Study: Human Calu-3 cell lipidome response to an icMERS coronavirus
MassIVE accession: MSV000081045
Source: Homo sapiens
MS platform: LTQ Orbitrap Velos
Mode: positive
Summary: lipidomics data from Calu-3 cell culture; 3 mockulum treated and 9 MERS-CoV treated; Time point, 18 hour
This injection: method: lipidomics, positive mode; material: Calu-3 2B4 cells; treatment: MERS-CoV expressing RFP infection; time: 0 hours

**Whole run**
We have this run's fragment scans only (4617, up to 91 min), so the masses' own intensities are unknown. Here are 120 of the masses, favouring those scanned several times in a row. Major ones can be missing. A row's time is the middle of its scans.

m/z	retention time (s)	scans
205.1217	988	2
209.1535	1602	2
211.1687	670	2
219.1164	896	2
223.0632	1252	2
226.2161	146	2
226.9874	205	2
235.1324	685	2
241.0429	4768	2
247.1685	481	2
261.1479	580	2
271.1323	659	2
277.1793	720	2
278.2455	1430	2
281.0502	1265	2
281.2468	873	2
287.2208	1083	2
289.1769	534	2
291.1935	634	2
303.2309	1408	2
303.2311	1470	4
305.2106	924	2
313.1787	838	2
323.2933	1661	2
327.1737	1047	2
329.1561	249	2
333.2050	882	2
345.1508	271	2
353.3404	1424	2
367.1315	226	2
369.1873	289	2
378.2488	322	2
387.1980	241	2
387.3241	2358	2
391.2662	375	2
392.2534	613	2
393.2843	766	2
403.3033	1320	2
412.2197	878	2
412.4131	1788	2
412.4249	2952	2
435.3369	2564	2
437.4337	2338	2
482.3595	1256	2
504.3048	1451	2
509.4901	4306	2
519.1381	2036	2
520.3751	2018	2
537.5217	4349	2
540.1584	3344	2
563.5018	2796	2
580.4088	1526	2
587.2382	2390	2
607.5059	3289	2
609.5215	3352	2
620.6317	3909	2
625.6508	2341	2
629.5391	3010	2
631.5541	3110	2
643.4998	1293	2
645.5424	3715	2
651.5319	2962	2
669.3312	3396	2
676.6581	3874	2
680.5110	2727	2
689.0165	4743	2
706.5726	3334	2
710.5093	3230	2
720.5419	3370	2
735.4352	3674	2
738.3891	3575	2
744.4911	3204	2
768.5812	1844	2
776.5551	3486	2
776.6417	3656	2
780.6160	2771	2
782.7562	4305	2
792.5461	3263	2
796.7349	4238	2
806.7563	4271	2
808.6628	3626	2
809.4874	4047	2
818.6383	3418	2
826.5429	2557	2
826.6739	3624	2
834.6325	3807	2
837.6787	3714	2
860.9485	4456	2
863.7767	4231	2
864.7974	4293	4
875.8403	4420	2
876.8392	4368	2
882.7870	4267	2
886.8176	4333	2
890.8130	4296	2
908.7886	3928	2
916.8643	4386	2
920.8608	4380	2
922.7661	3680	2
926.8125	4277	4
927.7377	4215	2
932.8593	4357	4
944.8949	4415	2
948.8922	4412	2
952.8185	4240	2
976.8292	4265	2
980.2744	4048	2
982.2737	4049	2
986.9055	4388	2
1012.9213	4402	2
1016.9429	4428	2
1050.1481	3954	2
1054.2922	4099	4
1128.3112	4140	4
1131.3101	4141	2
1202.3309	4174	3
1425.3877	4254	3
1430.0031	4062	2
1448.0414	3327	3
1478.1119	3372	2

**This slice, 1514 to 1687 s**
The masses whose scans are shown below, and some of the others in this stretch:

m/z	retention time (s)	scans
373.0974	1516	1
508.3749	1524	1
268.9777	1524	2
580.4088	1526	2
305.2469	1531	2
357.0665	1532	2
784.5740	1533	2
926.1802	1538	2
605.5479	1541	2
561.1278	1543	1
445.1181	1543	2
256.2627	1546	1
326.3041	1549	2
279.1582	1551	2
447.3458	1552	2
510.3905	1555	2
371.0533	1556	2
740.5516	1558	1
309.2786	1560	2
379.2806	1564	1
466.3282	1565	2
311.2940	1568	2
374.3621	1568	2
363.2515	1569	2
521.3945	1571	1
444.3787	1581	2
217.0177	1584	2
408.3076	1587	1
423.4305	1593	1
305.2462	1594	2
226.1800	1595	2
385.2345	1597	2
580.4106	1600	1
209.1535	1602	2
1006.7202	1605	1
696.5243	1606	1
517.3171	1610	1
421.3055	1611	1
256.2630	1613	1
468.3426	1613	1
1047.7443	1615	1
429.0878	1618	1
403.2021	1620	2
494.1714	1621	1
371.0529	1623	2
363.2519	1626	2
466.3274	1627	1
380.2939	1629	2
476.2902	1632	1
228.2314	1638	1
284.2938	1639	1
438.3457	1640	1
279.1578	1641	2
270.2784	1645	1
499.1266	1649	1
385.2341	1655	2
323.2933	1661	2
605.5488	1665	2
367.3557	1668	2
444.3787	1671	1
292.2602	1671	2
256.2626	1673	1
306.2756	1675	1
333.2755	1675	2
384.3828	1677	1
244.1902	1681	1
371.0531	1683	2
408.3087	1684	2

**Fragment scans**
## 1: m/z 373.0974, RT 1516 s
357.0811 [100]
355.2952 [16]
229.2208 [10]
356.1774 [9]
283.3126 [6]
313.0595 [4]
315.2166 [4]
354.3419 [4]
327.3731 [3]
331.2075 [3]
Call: Formula candidates: C20H16F3N2S+, score 0.34.

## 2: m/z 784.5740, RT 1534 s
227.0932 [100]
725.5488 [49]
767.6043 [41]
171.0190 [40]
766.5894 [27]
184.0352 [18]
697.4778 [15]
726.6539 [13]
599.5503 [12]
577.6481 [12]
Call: The ion is C40H82NO13+. This scan alone may not settle the call.

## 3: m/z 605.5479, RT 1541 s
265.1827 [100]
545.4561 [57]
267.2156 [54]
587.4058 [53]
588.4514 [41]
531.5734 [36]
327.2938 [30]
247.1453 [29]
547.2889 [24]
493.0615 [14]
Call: Tentative composition C39H73O4+.

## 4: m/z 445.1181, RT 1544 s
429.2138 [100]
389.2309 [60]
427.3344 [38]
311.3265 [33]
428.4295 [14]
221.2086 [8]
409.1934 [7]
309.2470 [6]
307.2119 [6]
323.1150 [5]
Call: Reads as siloxane background ion. This scan alone may not settle the call. Confidence 0.93.

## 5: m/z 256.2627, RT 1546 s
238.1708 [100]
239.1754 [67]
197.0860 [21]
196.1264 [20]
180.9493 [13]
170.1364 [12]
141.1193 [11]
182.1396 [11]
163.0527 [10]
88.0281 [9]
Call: Tentative composition C16H34NO+. Some main peaks are unassigned, so the spectrum may be mixed.

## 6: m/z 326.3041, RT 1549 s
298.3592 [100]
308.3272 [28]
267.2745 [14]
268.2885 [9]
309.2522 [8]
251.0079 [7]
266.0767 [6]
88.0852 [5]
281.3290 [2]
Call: The ion is C20H40NO2+. This scan alone may not settle the call. Some main peaks are unassigned, so the spectrum may be mixed.

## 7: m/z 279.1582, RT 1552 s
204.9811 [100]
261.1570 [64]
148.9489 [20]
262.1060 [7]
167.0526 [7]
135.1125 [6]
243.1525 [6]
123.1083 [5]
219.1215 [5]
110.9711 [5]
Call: The ion is C16H23O4+. This scan alone may not settle the call. Some main peaks are unassigned, so the spectrum may be mixed.

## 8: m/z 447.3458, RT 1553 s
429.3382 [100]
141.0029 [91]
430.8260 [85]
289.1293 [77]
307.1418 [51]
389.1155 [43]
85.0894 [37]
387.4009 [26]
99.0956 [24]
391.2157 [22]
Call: Tentative composition C28H47O4+. Some main peaks are unassigned, so the spectrum may be mixed.

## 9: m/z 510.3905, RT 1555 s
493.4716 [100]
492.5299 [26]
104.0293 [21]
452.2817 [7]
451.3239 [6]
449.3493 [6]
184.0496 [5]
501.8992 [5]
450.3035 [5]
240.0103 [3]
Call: The ion is C26H57NO6P+. This scan alone may not settle the call. Some main peaks are unassigned, so the spectrum may be mixed.

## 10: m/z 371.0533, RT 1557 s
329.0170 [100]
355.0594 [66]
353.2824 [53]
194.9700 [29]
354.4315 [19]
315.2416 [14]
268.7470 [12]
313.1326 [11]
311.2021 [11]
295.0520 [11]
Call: Reads as metal adduct ion. This scan alone may not settle the call. Confidence 0.76.

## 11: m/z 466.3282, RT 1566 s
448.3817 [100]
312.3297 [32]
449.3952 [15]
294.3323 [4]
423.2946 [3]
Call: The ion is C23H49NO6P+. This scan alone may not settle the call. Some main peaks are unassigned, so the spectrum may be mixed.

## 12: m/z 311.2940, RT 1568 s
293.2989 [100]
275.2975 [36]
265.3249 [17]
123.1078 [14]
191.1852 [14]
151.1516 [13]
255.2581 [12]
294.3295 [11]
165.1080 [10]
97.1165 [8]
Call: The ion is C20H39O2+. This scan alone may not settle the call. Some main peaks are unassigned, so the spectrum may be mixed.

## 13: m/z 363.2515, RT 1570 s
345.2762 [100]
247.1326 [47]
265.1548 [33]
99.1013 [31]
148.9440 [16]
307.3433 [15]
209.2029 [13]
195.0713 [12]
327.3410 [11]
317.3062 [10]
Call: Tentative composition C22H35O4+. Some main peaks are unassigned, so the spectrum may be mixed.

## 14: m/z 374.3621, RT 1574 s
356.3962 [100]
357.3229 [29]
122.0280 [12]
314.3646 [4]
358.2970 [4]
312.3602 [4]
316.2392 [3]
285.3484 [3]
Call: Tentative composition C22H48NO3+. This scan alone may not settle the call.

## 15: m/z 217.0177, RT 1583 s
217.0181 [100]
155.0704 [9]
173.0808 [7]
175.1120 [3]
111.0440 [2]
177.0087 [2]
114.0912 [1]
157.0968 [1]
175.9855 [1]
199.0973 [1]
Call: By mass alone: 111.0440 C6H7O2+.

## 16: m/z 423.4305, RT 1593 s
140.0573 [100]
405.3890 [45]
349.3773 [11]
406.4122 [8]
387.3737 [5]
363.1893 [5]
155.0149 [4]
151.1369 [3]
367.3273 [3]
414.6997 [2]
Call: Tentative composition C27H55N2O+. This scan alone may not settle the call. Some main peaks are unassigned, so the spectrum may be mixed.

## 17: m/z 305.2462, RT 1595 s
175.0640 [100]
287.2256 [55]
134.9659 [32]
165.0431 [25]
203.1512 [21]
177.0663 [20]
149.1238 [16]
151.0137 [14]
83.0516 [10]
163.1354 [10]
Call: The ion is C20H33O2+. This scan alone may not settle the call. Some main peaks are unassigned, so the spectrum may be mixed.

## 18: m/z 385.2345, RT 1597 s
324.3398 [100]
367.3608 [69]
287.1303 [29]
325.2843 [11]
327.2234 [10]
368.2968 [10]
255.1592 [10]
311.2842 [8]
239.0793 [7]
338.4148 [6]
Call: The ion is C22H34NaO4+. This scan alone may not settle the call.

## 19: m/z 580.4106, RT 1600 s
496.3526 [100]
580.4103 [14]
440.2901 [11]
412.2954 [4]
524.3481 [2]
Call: Tentative composition C35H54N3O4+. Confidence 0.64.
Peaks: 412.2954 = C25H38N3O2+; 440.2901 = C26H38N3O3+; 496.3526 = C30H46N3O3+; 580.4103 = precursor

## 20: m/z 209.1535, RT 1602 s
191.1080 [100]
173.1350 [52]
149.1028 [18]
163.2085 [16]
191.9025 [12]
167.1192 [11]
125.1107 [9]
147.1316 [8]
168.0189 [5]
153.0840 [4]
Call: The ion is C13H21O2+. This scan alone may not settle the call. Some main peaks are unassigned, so the spectrum may be mixed.

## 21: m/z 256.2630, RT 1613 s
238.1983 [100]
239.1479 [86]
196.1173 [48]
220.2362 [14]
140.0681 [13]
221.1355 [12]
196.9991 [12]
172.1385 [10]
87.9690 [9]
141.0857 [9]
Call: Tentative composition C16H34NO+. This scan alone may not settle the call. Some main peaks are unassigned, so the spectrum may be mixed.

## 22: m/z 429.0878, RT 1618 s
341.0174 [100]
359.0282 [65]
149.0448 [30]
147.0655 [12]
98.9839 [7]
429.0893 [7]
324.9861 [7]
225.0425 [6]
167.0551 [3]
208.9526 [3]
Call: Reads as siloxane background ion. Confidence 0.95.

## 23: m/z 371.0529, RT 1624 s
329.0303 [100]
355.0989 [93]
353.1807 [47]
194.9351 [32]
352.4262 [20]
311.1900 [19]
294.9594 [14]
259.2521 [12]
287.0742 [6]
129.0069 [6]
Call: Reads as metal adduct ion. This scan alone may not settle the call. Confidence 0.76.

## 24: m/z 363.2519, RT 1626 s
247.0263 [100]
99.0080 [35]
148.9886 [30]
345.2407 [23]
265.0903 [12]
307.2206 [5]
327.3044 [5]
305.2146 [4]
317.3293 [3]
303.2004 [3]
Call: Tentative composition C22H35O4+. Some main peaks are unassigned, so the spectrum may be mixed.

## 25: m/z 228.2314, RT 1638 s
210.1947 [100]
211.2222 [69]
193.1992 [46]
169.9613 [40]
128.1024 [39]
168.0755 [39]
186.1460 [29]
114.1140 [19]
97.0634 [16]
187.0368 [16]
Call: Tentative composition C14H30NO+. Some main peaks are unassigned, so the spectrum may be mixed.

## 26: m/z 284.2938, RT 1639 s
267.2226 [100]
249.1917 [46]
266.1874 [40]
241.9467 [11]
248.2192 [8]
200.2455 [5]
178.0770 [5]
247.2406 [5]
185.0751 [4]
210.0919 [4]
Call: Tentative composition C18H38NO+. Some main peaks are unassigned, so the spectrum may be mixed.

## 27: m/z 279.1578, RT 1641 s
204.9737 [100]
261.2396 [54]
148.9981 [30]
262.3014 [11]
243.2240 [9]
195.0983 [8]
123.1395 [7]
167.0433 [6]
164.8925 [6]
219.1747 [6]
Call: The ion is C16H23O4+. This scan alone may not settle the call. Some main peaks are unassigned, so the spectrum may be mixed.

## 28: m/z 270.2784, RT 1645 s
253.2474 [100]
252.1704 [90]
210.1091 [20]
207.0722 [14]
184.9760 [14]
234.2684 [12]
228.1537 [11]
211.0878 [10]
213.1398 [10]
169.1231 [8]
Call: Tentative composition C17H36NO+. This scan alone may not settle the call. Some main peaks are unassigned, so the spectrum may be mixed.

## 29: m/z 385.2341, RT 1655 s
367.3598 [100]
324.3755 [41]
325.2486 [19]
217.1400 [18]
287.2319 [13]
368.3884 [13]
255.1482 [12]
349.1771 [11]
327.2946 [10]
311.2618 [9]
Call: Tentative composition C22H34NaO4+. This scan alone may not settle the call.

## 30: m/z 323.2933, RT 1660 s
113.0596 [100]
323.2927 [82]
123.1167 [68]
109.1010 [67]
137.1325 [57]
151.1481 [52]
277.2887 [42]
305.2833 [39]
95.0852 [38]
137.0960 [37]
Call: Likely formula C21H38O2 ([M+H]+, ion C21H39O2+). Confidence 0.81.
Peaks: 95.0852 = C7H11+; 109.1010 = C8H13+; 113.0596 = C6H9O2+; 123.1167 = C9H15+; 137.0960 = C9H13O+; 137.1325 = C10H17+; 151.1481 = C11H19+; 277.2887 = C20H37+; 305.2833 = C21H37O+; 323.2927 = precursor
Ranked candidates for C21H38O2 [M+H]+: 3-Hexadecyl-5-methylfuran-2(5H)-one, CCCCCCCCCCCCCCCCC1=CC(C)OC1=O: 0.16; not listed: 0.84

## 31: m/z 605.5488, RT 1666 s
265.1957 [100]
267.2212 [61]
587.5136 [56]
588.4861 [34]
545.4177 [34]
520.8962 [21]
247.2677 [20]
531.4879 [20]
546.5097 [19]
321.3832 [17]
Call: Tentative composition C39H73O4+.

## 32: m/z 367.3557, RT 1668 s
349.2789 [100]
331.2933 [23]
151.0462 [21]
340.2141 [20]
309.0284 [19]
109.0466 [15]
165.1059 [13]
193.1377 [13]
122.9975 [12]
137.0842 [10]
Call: Tentative composition C24H47O2+. Some main peaks are unassigned, so the spectrum may be mixed.

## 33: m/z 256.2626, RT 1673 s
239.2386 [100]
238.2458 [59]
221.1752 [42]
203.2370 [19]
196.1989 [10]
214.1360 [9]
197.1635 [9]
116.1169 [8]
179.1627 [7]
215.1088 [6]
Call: Tentative composition C16H34NO+.

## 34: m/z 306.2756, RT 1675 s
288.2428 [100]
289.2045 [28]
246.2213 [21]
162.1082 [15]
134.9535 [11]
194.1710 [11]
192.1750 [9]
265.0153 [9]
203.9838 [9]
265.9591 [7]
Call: Tentative composition C18H37NNaO+. Another ion of the same compound would help confirm this. Confidence 0.54.

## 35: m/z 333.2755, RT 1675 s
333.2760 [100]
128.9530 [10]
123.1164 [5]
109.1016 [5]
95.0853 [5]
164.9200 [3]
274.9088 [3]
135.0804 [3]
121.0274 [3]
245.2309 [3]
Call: Tentative composition C20H38NaO2+. Another ion of the same compound would help confirm this.

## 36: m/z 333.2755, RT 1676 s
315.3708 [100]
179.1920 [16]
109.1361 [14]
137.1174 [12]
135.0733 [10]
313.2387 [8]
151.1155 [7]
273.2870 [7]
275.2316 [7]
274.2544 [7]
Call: The ion is C20H38NaO2+. Another ion of the same compound would help confirm this. Some main peaks are unassigned, so the spectrum may be mixed.

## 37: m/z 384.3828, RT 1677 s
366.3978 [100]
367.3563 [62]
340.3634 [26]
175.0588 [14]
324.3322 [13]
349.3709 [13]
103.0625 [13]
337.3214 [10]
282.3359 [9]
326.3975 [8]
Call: Tentative composition C24H50NO2+.

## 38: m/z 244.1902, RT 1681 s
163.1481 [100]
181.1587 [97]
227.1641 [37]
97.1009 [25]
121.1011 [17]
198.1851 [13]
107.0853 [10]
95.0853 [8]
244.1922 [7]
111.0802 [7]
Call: The ion is C13H26NO3+. Confidence 1.00.
Peaks: 95.0853 = C7H11+; 97.1009 = C7H13+; 107.0853 = C8H11+; 111.0802 = C7H11O+; 121.1011 = C9H13+; 163.1481 = C12H19+; 181.1587 = C12H21O+; 198.1851 = C12H24NO+; 227.1641 = C13H23O3+; 244.1922 = precursor

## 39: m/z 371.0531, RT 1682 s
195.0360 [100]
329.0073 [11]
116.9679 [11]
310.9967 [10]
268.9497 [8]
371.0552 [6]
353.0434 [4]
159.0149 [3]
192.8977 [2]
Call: Reads as metal adduct ion. Confidence 0.78.

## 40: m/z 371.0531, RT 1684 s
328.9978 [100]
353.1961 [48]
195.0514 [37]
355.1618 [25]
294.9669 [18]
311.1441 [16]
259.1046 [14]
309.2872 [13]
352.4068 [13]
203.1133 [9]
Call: Reads as metal adduct ion. This scan alone may not settle the call. Confidence 0.76.

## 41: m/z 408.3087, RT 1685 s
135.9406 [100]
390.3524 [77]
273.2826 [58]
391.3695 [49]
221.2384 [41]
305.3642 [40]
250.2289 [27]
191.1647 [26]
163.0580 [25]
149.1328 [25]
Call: Tentative composition C24H42NO4+. Some main peaks are unassigned, so the spectrum may be mixed.

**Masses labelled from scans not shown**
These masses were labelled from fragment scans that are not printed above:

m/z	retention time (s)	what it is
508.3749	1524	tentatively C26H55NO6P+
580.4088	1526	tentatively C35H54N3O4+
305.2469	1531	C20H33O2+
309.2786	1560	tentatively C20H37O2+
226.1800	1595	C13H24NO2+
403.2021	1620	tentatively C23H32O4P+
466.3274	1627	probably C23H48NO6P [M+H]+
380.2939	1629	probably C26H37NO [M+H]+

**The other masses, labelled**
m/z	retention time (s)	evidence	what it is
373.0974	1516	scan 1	not assigned
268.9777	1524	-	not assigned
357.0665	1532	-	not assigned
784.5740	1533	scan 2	probably C40H82NO13+
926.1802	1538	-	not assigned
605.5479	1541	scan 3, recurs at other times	tentatively C39H73O4+ (perhaps background, or a peak's tail)
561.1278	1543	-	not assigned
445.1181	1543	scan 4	probably a siloxane background ion
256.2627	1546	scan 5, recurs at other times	tentatively C16H34NO+ (the spectrum may be mixed) (perhaps background, or a peak's tail)
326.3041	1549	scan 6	probably C20H40NO2+ (the spectrum may be mixed)
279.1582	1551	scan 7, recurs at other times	probably C16H23O4+ (the spectrum may be mixed) (perhaps background, or a peak's tail)
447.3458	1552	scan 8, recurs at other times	tentatively C28H47O4+ (the spectrum may be mixed) (perhaps background, or a peak's tail)
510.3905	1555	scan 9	probably C26H57NO6P+ (the spectrum may be mixed)
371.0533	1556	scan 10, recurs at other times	probably a metal adduct ion (perhaps background, or a peak's tail)
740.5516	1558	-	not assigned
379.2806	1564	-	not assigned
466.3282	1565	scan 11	probably C23H49NO6P+ (the spectrum may be mixed)
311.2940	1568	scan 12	probably C20H39O2+ (the spectrum may be mixed)
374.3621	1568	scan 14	tentatively C22H48NO3+
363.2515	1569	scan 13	tentatively C22H35O4+ (the spectrum may be mixed)
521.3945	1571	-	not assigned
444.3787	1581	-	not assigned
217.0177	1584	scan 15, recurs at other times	not assigned (perhaps background, or a peak's tail)
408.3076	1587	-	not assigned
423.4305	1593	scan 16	tentatively C27H55N2O+ (the spectrum may be mixed)
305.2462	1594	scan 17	probably C20H33O2+ (the spectrum may be mixed)
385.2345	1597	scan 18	probably C22H34NaO4+
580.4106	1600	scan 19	tentatively C35H54N3O4+
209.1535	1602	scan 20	probably C13H21O2+ (the spectrum may be mixed)
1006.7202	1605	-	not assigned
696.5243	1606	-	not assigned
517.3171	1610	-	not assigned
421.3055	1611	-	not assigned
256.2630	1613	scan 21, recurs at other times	tentatively C16H34NO+ (the spectrum may be mixed) (perhaps background, or a peak's tail)
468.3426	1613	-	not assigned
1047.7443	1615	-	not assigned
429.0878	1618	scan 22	probably a siloxane background ion
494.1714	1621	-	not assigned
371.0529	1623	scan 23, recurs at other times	probably a metal adduct ion (perhaps background, or a peak's tail)
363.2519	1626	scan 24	tentatively C22H35O4+ (the spectrum may be mixed)
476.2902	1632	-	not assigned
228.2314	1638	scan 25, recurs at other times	tentatively C14H30NO+ (the spectrum may be mixed) (perhaps background, or a peak's tail)
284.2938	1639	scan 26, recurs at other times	tentatively C18H38NO+ (the spectrum may be mixed) (perhaps background, or a peak's tail)
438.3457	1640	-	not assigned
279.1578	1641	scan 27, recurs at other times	probably C16H23O4+ (the spectrum may be mixed) (perhaps background, or a peak's tail)
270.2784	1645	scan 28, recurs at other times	tentatively C17H36NO+ (the spectrum may be mixed) (perhaps background, or a peak's tail)
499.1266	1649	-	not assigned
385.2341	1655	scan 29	tentatively C22H34NaO4+
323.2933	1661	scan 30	probably C21H38O2 [M+H]+
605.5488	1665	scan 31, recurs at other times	tentatively C39H73O4+ (perhaps background, or a peak's tail)
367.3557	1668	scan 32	tentatively C24H47O2+ (the spectrum may be mixed)
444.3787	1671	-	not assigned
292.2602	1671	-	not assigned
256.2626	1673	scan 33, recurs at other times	tentatively C16H34NO+ (perhaps background, or a peak's tail)
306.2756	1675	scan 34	tentatively C18H37NNaO+
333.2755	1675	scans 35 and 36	tentatively C20H38NaO2+
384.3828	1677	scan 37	tentatively C24H50NO2+
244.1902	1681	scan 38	C13H26NO3+
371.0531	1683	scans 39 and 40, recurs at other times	probably a metal adduct ion (perhaps background, or a peak's tail)
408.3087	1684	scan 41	tentatively C24H42NO4+ (the spectrum may be mixed)